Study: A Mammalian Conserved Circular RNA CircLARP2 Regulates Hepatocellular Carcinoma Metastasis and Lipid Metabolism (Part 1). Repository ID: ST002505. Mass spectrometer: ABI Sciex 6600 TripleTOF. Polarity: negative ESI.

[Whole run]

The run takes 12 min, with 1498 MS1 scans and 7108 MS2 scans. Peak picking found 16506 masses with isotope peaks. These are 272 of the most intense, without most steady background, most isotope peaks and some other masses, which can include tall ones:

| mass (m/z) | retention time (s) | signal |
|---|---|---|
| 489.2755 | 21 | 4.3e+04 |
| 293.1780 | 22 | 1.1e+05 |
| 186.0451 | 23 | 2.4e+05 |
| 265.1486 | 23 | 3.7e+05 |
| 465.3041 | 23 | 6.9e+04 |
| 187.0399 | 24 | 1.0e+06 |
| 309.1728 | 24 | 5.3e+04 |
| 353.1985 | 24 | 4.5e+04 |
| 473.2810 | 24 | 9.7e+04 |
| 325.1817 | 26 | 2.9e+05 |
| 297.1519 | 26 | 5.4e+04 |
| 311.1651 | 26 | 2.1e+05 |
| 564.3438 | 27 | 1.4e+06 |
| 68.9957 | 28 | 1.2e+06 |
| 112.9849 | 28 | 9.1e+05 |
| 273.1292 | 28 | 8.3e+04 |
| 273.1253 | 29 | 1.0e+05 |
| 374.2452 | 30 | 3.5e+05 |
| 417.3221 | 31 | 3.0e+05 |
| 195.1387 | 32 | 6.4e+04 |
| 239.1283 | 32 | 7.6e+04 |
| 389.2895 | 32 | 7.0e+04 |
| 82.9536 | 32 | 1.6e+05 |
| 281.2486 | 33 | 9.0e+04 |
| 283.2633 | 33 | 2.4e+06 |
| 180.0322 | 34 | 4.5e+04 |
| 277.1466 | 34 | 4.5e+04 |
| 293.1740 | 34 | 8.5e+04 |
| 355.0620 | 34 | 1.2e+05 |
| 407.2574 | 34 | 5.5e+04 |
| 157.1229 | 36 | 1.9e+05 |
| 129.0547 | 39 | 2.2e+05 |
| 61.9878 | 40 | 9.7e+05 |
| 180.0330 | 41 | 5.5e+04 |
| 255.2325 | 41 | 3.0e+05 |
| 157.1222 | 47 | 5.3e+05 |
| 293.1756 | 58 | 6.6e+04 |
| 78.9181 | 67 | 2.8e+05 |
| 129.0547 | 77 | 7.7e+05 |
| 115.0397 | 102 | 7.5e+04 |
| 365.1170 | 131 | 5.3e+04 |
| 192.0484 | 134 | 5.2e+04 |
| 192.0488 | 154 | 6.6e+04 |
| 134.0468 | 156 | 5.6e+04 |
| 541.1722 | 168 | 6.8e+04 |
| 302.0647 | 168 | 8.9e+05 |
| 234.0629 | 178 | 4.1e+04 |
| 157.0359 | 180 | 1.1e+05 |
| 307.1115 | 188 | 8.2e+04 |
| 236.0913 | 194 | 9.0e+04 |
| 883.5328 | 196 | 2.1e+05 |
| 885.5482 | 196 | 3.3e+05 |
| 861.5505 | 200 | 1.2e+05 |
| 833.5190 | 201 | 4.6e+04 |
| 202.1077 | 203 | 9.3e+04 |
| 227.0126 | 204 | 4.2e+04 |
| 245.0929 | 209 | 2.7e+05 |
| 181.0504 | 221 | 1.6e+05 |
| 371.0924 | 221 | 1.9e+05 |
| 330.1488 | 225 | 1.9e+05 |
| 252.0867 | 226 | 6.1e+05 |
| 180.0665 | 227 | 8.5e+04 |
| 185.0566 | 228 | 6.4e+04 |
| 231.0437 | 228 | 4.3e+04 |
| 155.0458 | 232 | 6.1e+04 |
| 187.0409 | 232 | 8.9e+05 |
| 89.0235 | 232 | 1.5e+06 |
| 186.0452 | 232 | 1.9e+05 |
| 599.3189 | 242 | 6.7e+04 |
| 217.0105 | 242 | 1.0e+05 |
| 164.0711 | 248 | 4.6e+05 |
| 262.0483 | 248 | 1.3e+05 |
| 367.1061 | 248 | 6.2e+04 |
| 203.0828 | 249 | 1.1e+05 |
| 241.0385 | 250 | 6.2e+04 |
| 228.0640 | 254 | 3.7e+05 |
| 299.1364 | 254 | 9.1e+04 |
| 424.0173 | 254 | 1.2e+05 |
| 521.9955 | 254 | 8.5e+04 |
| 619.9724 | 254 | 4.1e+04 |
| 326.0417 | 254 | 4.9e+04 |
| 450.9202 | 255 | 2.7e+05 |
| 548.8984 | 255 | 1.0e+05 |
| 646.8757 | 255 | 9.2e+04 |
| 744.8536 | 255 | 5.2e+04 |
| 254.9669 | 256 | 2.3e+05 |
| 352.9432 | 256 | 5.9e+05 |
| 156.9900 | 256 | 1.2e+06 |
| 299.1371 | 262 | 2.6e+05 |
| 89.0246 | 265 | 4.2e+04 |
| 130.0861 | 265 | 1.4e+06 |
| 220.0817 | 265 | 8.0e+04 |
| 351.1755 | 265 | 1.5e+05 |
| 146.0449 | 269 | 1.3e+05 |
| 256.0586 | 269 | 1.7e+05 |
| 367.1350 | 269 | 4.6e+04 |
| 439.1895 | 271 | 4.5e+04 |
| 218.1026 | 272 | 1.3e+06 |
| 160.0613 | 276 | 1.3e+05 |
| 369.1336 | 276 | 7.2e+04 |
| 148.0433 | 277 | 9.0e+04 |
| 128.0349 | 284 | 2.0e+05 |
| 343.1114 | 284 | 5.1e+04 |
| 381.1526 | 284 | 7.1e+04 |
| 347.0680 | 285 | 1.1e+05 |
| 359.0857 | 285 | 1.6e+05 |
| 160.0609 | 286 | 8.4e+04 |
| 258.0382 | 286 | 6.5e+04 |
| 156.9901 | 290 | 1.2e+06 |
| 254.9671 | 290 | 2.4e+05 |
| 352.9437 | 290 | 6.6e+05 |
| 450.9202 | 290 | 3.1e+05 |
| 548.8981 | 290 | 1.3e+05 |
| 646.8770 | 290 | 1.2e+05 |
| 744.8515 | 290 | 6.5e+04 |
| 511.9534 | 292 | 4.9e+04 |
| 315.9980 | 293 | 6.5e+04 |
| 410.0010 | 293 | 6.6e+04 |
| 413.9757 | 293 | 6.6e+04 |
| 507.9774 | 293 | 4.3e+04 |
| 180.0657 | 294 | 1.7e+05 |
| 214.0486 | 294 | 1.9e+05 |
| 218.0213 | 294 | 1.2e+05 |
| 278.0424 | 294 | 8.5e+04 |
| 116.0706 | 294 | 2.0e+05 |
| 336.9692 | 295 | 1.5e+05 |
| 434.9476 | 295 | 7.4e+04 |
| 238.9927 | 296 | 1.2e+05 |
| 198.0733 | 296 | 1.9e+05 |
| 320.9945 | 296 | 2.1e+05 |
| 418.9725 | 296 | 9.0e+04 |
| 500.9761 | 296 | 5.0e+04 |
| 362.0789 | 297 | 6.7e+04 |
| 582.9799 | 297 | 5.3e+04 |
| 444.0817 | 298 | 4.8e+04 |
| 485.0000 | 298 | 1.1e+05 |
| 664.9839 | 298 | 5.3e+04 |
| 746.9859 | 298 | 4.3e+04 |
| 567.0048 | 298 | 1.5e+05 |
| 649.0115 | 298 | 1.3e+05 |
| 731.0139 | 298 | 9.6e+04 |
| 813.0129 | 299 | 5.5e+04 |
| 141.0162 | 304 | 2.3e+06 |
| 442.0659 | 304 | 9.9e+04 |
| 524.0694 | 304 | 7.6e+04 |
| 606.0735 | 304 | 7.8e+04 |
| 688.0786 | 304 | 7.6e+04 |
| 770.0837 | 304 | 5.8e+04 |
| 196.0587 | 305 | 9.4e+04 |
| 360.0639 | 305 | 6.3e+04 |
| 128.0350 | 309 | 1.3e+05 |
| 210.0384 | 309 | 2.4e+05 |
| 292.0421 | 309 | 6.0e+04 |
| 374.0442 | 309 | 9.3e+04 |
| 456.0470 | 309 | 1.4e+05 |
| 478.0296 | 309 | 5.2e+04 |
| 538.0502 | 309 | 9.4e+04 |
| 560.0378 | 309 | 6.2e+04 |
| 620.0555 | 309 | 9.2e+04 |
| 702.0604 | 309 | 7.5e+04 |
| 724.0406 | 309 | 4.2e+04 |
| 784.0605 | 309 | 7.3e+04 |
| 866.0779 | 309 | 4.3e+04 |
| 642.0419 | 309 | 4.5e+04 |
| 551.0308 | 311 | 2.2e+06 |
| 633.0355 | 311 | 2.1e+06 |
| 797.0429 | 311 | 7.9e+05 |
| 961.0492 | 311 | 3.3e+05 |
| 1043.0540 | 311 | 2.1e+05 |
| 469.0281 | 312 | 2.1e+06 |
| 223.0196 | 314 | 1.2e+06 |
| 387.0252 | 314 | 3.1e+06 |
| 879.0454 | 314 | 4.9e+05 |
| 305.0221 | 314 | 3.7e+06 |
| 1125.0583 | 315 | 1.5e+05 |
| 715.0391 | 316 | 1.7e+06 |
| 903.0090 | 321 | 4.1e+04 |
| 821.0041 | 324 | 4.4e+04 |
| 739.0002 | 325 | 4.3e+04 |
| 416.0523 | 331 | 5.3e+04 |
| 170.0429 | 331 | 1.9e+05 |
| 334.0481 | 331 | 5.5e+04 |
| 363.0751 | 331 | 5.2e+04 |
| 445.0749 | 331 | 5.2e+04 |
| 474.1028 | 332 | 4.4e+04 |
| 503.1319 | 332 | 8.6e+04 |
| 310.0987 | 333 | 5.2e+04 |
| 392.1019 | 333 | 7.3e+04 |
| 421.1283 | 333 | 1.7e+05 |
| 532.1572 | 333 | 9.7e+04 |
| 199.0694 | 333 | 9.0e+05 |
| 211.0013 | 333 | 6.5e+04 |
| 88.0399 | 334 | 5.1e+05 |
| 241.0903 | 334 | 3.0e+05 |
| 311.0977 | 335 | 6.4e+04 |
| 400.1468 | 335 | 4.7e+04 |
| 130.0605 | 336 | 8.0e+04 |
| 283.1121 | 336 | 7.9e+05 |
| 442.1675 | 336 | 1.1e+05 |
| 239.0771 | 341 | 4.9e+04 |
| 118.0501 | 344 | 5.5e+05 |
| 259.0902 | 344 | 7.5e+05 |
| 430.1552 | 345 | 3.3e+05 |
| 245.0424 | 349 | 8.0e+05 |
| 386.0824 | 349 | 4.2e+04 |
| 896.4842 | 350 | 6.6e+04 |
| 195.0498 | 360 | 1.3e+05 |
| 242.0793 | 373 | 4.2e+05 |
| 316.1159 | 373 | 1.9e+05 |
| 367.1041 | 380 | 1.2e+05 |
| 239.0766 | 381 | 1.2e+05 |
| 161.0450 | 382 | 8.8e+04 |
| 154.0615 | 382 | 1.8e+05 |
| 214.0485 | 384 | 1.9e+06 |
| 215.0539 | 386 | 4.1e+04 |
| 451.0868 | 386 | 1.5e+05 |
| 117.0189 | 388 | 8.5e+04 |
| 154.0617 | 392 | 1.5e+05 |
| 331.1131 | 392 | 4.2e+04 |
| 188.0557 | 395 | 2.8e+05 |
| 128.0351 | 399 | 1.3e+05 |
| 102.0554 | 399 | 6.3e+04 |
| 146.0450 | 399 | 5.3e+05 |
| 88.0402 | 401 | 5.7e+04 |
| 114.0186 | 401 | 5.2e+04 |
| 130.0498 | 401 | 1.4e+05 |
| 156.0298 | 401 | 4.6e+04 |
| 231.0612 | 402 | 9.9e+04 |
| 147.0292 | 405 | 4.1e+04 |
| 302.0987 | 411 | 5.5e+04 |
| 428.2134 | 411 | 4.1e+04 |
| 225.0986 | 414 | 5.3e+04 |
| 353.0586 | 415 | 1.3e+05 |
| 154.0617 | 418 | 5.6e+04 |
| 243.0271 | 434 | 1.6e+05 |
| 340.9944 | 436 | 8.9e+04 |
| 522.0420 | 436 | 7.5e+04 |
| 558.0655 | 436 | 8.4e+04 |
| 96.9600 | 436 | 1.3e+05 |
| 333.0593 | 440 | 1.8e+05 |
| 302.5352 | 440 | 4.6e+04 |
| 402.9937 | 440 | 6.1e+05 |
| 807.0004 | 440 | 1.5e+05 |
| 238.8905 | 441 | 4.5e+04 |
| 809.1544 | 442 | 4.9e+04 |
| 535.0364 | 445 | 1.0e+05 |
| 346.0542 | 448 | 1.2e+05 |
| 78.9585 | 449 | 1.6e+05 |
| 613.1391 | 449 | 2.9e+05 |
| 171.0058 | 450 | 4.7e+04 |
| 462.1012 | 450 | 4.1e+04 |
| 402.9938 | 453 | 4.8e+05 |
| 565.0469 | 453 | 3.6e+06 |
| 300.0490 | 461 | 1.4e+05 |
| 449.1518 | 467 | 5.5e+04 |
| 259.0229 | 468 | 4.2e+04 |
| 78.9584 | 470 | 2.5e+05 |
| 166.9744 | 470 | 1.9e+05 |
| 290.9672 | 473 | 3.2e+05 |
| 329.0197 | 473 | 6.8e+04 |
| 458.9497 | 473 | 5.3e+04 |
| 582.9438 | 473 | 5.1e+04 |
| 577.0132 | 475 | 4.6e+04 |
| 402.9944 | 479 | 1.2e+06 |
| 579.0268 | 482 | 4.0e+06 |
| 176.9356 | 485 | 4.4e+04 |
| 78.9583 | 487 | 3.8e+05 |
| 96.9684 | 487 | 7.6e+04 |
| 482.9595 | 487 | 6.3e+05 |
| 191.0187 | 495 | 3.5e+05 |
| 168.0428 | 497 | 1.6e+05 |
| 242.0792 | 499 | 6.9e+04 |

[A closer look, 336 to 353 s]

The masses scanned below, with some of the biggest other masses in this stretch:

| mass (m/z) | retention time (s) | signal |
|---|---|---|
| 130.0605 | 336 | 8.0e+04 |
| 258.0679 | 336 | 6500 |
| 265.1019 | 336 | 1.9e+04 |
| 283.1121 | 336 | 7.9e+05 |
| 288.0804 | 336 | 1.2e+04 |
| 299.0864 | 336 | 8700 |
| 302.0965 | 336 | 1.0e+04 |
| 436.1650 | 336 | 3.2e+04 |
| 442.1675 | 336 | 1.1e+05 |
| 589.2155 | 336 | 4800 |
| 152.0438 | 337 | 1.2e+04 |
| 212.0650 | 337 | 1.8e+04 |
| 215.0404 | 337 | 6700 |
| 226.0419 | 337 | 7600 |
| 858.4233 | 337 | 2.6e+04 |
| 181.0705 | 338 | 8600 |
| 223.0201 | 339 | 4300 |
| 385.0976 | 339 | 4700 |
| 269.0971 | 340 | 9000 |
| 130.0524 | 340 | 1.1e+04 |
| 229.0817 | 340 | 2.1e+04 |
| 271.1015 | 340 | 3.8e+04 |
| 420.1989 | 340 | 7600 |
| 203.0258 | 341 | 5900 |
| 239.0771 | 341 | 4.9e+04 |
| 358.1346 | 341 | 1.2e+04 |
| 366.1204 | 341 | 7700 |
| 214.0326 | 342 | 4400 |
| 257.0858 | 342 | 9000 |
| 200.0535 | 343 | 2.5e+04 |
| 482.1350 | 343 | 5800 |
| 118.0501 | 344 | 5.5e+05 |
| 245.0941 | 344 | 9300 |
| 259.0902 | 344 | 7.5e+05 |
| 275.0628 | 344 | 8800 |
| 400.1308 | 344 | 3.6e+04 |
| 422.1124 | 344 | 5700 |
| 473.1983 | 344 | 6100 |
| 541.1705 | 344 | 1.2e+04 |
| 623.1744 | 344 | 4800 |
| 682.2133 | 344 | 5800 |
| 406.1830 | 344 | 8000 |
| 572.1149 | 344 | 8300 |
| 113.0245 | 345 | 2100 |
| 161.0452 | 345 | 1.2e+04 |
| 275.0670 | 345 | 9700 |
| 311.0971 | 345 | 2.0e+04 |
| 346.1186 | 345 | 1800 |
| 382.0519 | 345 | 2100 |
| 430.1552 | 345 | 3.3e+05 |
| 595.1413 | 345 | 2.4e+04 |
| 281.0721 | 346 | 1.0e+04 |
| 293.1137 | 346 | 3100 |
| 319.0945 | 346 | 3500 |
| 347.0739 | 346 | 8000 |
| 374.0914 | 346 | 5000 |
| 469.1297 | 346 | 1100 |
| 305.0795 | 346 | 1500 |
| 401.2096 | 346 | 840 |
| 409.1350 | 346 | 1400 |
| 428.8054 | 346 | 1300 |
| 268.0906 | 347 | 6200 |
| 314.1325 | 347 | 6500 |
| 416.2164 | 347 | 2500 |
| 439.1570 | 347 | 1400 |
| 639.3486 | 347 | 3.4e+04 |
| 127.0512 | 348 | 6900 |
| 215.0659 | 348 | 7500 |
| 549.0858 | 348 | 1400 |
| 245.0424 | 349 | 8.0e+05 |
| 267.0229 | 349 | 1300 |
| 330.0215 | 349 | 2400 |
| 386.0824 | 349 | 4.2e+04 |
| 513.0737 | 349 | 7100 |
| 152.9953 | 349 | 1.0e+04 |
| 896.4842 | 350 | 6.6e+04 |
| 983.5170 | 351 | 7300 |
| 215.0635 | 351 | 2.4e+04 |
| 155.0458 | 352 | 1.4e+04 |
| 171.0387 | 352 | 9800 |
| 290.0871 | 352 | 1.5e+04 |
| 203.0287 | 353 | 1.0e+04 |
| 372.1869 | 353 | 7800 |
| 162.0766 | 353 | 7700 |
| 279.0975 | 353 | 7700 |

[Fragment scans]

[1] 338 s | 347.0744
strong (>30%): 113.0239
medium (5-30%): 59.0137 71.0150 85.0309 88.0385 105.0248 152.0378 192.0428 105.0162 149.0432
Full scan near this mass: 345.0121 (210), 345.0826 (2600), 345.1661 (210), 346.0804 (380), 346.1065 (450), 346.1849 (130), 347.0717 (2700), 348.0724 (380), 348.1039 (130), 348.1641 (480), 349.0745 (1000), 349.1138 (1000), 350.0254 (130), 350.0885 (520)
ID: The ion is C11H20ClO10-. This ion alone may not settle the call. Estimated probability 0.96.
Peaks: 113.0239 C5H5O3-; 85.0309 C4H5O2-; 71.0150 C3H3O2-; 59.0137 C2H3O2-

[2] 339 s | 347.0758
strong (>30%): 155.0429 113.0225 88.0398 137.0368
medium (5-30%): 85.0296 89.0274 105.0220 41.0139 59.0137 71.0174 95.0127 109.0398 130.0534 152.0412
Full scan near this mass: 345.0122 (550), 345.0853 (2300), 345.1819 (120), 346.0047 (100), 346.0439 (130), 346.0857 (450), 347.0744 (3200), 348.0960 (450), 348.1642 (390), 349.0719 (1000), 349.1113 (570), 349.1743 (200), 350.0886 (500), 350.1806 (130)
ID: The ion is C11H20ClO10-. This ion alone may not settle the call. Much of the strong signal is not assigned to this ion.

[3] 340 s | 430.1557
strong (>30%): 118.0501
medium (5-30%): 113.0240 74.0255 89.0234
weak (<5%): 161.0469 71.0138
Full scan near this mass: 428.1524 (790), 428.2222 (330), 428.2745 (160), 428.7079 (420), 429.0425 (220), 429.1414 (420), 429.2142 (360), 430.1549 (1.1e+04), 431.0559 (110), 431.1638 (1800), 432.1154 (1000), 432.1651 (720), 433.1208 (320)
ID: Ion formula probably C15H28NO13-. Estimated probability 0.50.
Peaks: 161.0469 C6H9O5-; 118.0501 C4H8NO3-; 113.0240 C5H5O3-; 89.0234 C3H5O3-; 74.0255 C2H4NO2-

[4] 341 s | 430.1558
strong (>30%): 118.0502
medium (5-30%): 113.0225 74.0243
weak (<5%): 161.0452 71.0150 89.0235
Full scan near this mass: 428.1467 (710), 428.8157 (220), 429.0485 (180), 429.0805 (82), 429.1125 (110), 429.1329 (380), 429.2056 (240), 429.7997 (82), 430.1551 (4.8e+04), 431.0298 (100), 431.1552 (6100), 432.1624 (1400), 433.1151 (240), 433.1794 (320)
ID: Ion formula probably C15H28NO13-. Estimated probability 0.50.
Peaks: 161.0452 C6H9O5-; 118.0502 C4H8NO3-; 74.0243 C2H4NO2-

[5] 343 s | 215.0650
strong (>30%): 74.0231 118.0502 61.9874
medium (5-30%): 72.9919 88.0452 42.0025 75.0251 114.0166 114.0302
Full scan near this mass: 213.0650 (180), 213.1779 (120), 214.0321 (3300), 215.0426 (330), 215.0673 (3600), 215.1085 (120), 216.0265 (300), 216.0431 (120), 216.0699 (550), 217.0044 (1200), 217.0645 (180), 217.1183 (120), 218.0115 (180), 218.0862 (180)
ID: Low-mass fragments fit 118.0502 C4H8NO3-, 72.9919 C2HO3-. No formula scored well. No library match.

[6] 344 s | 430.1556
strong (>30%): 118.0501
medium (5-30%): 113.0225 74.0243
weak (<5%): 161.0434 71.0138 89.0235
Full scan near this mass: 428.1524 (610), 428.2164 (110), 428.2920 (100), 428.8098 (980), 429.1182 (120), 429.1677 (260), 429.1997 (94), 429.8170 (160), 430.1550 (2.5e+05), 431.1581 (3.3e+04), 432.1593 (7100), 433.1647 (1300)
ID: Ion formula probably C15H28NO13-. Estimated probability 0.50.
Peaks: 118.0501 C4H8NO3-; 74.0243 C2H4NO2-

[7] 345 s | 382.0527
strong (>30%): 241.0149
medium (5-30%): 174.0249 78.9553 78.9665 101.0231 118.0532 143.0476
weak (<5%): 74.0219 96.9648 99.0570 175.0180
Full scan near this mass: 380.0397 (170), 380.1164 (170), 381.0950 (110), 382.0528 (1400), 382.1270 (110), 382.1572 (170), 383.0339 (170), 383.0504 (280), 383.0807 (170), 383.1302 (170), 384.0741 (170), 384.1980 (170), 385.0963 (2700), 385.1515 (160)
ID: Formula candidates: C15H16N3O5S2-, score 0.34; C15H13FN3O6S-, score 0.14. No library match.

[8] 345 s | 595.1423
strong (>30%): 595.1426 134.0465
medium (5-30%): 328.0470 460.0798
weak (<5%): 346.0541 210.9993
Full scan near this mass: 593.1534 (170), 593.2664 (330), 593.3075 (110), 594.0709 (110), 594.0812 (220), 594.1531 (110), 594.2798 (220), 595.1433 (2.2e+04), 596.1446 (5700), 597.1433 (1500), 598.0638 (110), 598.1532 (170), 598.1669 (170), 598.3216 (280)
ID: [M-H]- of C20H25N10O10P; a weak lead is Nc1ncnc2c1ncn2C1OC(COP(=O)(O)OC2C(CO)OC(n3cnc4c(N)ncnc43)C2O)C(O)C1O or something close to it. Estimated probability 0.52. Likely class: Purine nucleotides.
Ranked candidates for C20H25N10O10P [M-H]-: Nc1ncnc2c1ncn2C1OC(COP(=O)(O)OC2C(CO)OC(n3cnc4c(N)ncnc43)C2O)C(O)C1O: 0.41; Nc1ncnc2c1ncn2C1OC(COP(=O)(O)OCC2OC(n3cnc4c(N)ncnc43)C(O)C2O)C(O)C1O: 0.09; Nc1ncnc2c1ncn2C1OC(COP(=O)(O)OC2C(O)C(CO)OC2n2cnc3c(N)ncnc32)C(O)C1O: 0.08; COC1OC(n2cnc3c(N)ncnc32)C(O)C1OP(=O)(O)OCC1OC(n2cnc3c(N)ncnc32)C(O)C1O: 0.06; not listed: 0.36

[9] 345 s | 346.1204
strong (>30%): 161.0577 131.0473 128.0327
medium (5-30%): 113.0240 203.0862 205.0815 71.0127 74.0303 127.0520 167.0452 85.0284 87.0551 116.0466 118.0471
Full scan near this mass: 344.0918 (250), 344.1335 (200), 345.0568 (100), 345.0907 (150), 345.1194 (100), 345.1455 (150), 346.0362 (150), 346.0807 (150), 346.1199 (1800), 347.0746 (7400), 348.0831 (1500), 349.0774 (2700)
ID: Ion formula probably C20H16N3O3-. Much of the strong signal is not assigned to this ion.

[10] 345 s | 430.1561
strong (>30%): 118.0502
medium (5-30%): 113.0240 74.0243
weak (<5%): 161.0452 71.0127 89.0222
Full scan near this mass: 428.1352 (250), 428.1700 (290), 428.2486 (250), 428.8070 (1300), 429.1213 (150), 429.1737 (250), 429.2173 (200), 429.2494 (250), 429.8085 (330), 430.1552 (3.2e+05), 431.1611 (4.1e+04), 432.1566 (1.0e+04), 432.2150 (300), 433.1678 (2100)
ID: Ion formula probably C15H28NO13-. Estimated probability 0.50.
Peaks: 118.0502 C4H8NO3-; 113.0240 C5H5O3-; 74.0243 C2H4NO2-

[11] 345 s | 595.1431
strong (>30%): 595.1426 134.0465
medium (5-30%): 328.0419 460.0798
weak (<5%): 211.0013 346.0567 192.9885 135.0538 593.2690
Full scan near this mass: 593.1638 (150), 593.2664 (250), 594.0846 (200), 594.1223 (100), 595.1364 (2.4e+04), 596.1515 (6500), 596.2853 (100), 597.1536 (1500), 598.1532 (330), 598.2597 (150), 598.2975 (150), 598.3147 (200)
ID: Ion C20H24N10O10P-, likely [M-H]- of C20H25N10O10P; structure open. Estimated probability 0.98. Likely class: Purine nucleotides.
Ranked candidates for C20H25N10O10P [M-H]-: Nc1ncnc2c1ncn2C1OC(COP(=O)(O)OC2C(CO)OC(n3cnc4c(N)ncnc43)C2O)C(O)C1O: 0.43; Nc1ncnc2c1ncn2C1OC(COP(=O)(O)OC2C(O)C(CO)OC2n2cnc3c(N)ncnc32)C(O)C1O: 0.10; COC1OC(n2cnc3c(N)ncnc32)C(O)C1OP(=O)(O)OCC1OC(n2cnc3c(N)ncnc32)C(O)C1O: 0.09; Nc1ncnc2c1ncn2C1OC(CO)C(OP(=O)(O)OC2C(CO)OC(n3cnc4c(N)ncnc43)C2O)C1O: 0.06; Nc1ncnc2c1ncn2C1OC(COP(=O)(O)OCC2OC(n3cnc4c(N)ncnc43)C(O)C2O)C(O)C1O: 0.04; not listed: 0.28

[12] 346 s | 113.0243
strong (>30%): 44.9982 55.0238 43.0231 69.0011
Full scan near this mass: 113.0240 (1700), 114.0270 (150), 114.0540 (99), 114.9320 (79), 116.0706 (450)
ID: Appears at about the same time as scan 1, which has this ion among its fragments, so it may be a piece formed before the scan. Going by this scan only: Ion formula probably C5H5O3-. Much of the strong signal is not assigned to this ion.

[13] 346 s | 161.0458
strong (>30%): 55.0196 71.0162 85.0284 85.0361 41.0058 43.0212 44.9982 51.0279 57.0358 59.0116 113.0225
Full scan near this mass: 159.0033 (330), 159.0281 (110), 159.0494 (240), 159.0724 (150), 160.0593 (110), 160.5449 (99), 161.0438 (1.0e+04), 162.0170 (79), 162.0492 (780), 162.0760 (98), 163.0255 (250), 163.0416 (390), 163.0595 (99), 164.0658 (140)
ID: The ion is C6H9O5-. Much of the strong signal is not assigned to this ion.

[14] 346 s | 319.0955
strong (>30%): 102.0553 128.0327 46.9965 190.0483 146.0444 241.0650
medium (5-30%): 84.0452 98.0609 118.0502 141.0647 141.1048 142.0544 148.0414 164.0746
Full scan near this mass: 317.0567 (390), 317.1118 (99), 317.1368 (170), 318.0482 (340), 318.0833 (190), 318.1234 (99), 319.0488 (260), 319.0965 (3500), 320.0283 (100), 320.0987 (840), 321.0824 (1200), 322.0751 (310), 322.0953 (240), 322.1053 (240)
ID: Low-mass fragments fit 118.0502 C4H8NO3-, 102.0553 C4H8NO2-. No formula scored well. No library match.

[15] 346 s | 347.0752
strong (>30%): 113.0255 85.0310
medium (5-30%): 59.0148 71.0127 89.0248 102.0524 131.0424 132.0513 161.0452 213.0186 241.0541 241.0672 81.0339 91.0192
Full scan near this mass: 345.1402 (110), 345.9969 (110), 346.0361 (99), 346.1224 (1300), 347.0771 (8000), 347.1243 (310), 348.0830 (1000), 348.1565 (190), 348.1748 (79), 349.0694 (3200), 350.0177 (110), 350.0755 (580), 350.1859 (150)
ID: Ion C11H20ClO10-, likely [M+Cl]- of C11H20O10; structure open. This ion alone may not settle the call. Estimated probability 0.82.
Peaks: 213.0186 C6H10ClO6-; 161.0452 C6H9O5-; 113.0255 C5H5O3-; 89.0248 C3H5O3-; 81.0339 C5H5O-; 71.0127 C3H3O2-; 59.0148 C2H3O2-

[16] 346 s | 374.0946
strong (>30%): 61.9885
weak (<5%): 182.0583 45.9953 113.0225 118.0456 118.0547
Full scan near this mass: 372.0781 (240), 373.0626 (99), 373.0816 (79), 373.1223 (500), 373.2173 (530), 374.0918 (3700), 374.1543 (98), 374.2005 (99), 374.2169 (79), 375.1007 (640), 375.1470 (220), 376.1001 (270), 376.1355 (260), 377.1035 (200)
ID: Appears at about the same time as scan 15, and the two masses fit one molecule, C11H20O10, as [M+Cl]- there and [M+NO3]- here. Going by this scan only: No formula scored well. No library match.

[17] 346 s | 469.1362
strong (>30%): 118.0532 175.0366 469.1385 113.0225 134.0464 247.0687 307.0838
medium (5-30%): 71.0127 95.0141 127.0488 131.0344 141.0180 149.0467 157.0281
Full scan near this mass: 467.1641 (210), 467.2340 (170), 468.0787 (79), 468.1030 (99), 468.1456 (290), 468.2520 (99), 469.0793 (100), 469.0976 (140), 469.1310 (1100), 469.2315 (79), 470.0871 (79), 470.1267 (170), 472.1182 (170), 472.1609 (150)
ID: Losses from the precursor: C6H10O5 to 307.0838. Low-mass fragments fit 95.0141 C5H3O2-, 71.0127 C3H3O2-. Formula candidates: C22H21N4O8-, score 0.12. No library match.

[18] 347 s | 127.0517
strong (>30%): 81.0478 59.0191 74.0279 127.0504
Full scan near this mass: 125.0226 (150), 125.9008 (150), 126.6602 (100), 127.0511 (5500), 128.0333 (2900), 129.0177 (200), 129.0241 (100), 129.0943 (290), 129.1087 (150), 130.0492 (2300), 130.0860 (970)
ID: Ion formula probably C5H7N2O2-. This scan alone may not settle the call.

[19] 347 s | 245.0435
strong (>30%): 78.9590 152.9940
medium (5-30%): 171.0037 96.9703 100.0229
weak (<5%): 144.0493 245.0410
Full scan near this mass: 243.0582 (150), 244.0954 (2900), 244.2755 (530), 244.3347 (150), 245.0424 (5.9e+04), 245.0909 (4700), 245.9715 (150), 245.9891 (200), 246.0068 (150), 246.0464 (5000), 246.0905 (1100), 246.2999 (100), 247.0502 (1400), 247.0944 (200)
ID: The ion is C6H14O8P-. This scan alone may not settle the call. Estimated probability 0.98.
Peaks: 245.0410 precursor; 96.9703 H2O4P-; 78.9590 O3P-

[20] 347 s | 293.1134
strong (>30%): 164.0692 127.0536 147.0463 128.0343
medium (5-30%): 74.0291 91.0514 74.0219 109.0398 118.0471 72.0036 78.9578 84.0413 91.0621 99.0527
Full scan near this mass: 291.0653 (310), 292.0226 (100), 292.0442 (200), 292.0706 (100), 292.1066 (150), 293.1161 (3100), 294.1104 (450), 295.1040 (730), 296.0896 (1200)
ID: The ion is C14H17N2O5-. Estimated probability 0.99. Likely class: Carboxylic acids and derivatives.
Peaks: 147.0463 C9H7O2-; 128.0343 C5H6NO3-; 109.0398 C5H5N2O-; 91.0514 C2H7N2O2-

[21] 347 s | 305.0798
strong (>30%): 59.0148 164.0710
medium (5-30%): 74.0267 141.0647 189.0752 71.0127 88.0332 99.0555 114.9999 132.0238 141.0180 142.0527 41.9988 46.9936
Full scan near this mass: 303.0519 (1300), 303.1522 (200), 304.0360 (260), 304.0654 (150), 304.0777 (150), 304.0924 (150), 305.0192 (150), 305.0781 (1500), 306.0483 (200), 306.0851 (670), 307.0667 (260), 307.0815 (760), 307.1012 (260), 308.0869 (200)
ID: Low-mass fragments fit 71.0127 C3H3O2-, 59.0148 C2H3O2-. No formula scored well. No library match.

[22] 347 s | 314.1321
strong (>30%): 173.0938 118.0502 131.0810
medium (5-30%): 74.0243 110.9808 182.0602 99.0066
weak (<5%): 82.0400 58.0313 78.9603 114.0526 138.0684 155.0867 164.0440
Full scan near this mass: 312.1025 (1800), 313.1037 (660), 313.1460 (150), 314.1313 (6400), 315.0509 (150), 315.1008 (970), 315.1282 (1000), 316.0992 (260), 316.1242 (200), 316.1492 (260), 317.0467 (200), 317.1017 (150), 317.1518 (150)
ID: Low-mass fragments fit 118.0502 C4H8NO3-, 74.0243 C2H4NO2-. Possible markers: 74.0243 (glycinate). No formula scored well. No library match.

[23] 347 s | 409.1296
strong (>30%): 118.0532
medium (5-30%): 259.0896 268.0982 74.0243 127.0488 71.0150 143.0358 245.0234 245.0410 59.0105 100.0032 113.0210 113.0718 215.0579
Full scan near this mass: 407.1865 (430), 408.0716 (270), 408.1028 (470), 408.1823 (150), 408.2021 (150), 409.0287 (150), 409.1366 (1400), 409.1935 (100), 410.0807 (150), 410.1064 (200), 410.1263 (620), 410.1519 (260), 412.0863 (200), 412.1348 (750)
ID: Low-mass fragments fit 113.0718 C5H9N2O-, 100.0032 C3H2NO3-, 74.0243 C2H4NO2-, 71.0150 C3H3O2-. Possible markers: 74.0243 (glycinate). No formula scored well. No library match.

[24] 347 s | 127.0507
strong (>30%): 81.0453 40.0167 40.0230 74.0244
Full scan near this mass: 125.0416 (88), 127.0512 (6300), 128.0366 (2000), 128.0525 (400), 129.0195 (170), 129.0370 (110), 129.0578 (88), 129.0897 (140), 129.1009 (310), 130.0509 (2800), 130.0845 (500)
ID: Ion formula probably C5H7N2O2-. Estimated probability 0.89.
Peaks: 81.0453 C4H5N2-; 74.0244 C2H4NO2-

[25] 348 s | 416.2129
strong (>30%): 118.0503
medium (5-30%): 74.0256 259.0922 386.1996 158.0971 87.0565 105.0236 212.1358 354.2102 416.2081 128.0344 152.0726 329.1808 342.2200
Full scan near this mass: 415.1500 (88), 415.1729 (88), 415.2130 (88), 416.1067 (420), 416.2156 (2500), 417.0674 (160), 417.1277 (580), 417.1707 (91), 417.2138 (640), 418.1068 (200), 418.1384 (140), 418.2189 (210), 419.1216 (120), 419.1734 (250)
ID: Losses from the precursor: CH2O to 386.1996. Low-mass fragments fit 152.0726 C8H10NO2-, 118.0503 C4H8NO3-, 87.0565 C3H7N2O-, 74.0256 C2H4NO2-. Possible markers: 74.0256 (glycinate). Formula candidates: C21H30N5O2S-, score 0.15. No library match.

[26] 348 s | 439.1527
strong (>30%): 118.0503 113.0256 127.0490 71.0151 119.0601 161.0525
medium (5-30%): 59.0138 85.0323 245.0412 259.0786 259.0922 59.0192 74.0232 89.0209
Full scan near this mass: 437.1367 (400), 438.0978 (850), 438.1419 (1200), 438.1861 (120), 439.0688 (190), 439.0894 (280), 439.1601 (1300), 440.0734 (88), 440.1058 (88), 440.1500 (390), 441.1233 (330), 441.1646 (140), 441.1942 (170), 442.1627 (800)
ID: Low-mass fragments fit 118.0503 C4H8NO3-, 113.0256 C5H5O3-, 71.0151 C3H3O2-, 59.0138 C2H3O2-. Possible markers: 113.0256 (hexuronic acid or hexose fragment). No formula scored well. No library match.

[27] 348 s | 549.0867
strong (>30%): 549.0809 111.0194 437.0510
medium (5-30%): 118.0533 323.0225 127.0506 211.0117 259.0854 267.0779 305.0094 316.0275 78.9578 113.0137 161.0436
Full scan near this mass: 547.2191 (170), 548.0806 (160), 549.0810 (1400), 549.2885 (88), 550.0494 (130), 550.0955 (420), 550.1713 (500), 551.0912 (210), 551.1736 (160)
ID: Formula candidates: C18H22N4O14P-, score 0.40. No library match.

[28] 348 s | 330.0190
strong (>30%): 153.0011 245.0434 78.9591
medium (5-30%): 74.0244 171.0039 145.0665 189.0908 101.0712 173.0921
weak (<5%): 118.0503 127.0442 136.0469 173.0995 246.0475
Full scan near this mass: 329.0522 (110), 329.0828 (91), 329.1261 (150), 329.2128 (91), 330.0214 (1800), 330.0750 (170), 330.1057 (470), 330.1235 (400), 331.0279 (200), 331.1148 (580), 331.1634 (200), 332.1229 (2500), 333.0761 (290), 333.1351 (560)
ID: Low-mass fragments fit 101.0712 C4H9N2O-, 74.0244 C2H4NO2-. Possible markers: 74.0244 (glycinate). No formula scored well. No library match.

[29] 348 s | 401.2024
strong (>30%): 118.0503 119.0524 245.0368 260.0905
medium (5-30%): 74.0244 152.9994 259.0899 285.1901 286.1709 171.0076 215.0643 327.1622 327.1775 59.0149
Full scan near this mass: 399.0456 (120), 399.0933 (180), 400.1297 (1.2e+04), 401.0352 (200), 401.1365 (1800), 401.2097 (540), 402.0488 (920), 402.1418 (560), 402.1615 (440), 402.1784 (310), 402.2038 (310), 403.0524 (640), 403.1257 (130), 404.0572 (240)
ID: Ion formula probably C17H29N4O7-. This ion alone may not settle the call. Estimated probability 0.82.
Peaks: 118.0503 C4H8NO3-; 74.0244 C2H4NO2-; 59.0149 C2H3O2-

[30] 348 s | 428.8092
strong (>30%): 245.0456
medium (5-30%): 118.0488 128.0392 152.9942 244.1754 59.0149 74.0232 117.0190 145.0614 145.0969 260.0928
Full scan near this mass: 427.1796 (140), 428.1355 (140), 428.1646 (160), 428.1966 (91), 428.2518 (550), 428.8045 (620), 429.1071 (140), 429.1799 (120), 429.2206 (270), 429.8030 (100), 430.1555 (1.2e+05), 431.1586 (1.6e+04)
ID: Low-mass fragments fit 145.0969 C6H13N2O2-, 59.0149 C2H3O2-. No formula scored well. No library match.

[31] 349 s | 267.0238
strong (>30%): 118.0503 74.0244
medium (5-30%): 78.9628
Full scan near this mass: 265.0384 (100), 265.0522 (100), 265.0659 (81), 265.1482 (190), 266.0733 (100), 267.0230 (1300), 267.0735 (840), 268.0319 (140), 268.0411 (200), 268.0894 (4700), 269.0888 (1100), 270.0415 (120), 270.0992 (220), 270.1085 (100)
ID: Elutes with scan 19, and together they fit one molecule, C6H15O8P, as [M-H]- there and [M+Na-2H]- here. So this ion is probably C6H13NaO8P-.

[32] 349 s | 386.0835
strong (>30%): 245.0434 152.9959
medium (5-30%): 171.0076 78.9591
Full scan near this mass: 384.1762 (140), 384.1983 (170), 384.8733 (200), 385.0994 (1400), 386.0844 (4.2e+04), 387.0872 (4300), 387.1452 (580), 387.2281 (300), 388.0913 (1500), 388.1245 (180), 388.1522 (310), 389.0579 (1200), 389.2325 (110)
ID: Formula candidates: C17H21ClNO5S-, score 0.09. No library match.

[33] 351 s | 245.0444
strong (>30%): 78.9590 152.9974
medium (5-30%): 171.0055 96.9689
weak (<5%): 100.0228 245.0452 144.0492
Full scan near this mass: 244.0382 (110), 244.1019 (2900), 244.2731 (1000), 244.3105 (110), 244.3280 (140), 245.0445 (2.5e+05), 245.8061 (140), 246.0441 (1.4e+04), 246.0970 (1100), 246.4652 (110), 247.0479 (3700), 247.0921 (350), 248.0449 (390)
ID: The ion is C6H14O8P-. Estimated probability 1.00.
Peaks: 245.0452 precursor; 171.0055 C3H8O6P-; 96.9689 H2O4P-; 78.9590 O3P-

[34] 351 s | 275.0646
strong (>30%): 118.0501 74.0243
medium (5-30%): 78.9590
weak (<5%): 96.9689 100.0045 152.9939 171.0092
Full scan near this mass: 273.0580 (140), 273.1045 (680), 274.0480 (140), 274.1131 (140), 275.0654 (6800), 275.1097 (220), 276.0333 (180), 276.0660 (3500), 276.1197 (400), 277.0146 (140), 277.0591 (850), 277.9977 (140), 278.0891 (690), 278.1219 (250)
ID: Low-mass fragments fit 118.0501 C4H8NO3-, 74.0243 C2H4NO2-. Possible markers: 74.0243 (glycinate). No formula scored well. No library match.

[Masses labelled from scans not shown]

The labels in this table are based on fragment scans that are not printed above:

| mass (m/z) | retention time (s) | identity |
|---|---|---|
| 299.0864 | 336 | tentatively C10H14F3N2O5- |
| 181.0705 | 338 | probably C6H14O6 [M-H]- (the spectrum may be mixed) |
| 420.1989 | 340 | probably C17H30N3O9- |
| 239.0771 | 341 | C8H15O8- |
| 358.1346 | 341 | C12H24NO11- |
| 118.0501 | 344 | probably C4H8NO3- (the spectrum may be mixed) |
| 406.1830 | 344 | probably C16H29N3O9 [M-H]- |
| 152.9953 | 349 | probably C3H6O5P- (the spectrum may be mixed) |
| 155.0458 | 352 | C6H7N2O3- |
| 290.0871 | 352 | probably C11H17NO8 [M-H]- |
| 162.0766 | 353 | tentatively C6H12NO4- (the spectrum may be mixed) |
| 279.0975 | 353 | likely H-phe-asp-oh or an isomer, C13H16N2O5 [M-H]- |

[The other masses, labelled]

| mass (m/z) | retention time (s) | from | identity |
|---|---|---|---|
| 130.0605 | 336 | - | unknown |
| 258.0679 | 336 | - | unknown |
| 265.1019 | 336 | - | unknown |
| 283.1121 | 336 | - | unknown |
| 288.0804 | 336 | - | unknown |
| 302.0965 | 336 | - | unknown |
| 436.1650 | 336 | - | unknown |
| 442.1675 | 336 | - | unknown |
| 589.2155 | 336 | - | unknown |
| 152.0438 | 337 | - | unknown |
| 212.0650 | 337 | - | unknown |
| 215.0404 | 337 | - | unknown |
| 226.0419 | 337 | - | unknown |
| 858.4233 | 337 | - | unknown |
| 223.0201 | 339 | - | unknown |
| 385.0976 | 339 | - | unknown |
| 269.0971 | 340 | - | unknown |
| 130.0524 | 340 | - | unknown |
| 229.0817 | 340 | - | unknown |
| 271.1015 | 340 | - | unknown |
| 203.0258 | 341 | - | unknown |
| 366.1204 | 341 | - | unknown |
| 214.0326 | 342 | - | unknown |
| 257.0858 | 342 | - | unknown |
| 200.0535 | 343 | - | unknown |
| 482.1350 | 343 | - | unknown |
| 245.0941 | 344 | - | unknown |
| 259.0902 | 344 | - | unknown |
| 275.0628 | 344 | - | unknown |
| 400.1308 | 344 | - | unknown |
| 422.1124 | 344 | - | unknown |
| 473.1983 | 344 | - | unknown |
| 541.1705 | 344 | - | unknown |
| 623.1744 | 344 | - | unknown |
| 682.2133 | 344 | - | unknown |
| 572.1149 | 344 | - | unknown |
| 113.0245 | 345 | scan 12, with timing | C5H5O3-, probably an in-source fragment of the molecule that gives 347.0739 (C11H20O10) |
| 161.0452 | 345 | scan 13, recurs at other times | probably C6H9O5- (the spectrum may be mixed) (perhaps background, or a peak's tail) |
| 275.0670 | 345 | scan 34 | unknown |
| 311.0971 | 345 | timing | probably [M-H]- of the molecule that gives 347.0739 (C11H20O10) |
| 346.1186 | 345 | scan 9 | tentatively C20H16N3O3- (the spectrum may be mixed) |
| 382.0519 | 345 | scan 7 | unknown |
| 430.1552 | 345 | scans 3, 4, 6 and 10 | tentatively C15H28NO13- |
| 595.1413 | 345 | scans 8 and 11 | tentatively Nc1ncnc2c1ncn2C1OC(COP(=O)(O)OC2C(CO)OC(n3cnc4c(N)ncnc43)C2O)C(O)C1O or an isomer, C20H25N10O10P [M-H]- |
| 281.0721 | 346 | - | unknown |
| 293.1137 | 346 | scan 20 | C14H17N2O5- |
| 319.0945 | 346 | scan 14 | unknown |
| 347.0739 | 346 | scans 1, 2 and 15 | probably C11H20O10 [M+Cl]- |
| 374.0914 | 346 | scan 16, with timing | probably [M+NO3]- of the molecule that gives 347.0739 (C11H20O10) |
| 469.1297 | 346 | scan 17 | unknown |
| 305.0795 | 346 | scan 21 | unknown |
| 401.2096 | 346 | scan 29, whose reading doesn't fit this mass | unknown |
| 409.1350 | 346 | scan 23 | unknown |
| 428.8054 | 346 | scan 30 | unknown |
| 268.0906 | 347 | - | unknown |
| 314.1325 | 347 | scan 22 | unknown |
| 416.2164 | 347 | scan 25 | unknown |
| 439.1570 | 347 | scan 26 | unknown |
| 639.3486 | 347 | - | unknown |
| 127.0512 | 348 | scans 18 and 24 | tentatively C5H7N2O2- |
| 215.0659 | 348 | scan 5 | unknown |
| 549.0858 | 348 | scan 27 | unknown |
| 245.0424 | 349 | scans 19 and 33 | probably C6H14O8P-, which with 267.0229 and 513.0737 fits [M-H]- of C6H15O8P |
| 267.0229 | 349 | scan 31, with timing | probably [M+Na-2H]- of the molecule that gives 245.0424 (C6H15O8P) |
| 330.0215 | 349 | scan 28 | unknown |
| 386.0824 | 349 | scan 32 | unknown |
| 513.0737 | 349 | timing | probably [2M+Na-2H]- of the molecule that gives 245.0424 (C6H15O8P) |
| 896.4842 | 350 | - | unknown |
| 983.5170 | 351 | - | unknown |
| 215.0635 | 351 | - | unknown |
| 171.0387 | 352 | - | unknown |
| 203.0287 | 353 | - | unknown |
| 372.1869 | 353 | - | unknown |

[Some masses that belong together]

- At 346 s, 4 masses probably come from one molecule, C11H20O10: 347.0739 [M+Cl]-, 311.0971 [M-H]-, 374.0914 [M+NO3]- and 113.0245 fragment.
- At 349 s, 3 masses probably come from one molecule, C6H15O8P: 245.0424 [M-H]-, 267.0229 [M+Na-2H]- and 513.0737 [2M+Na-2H]-.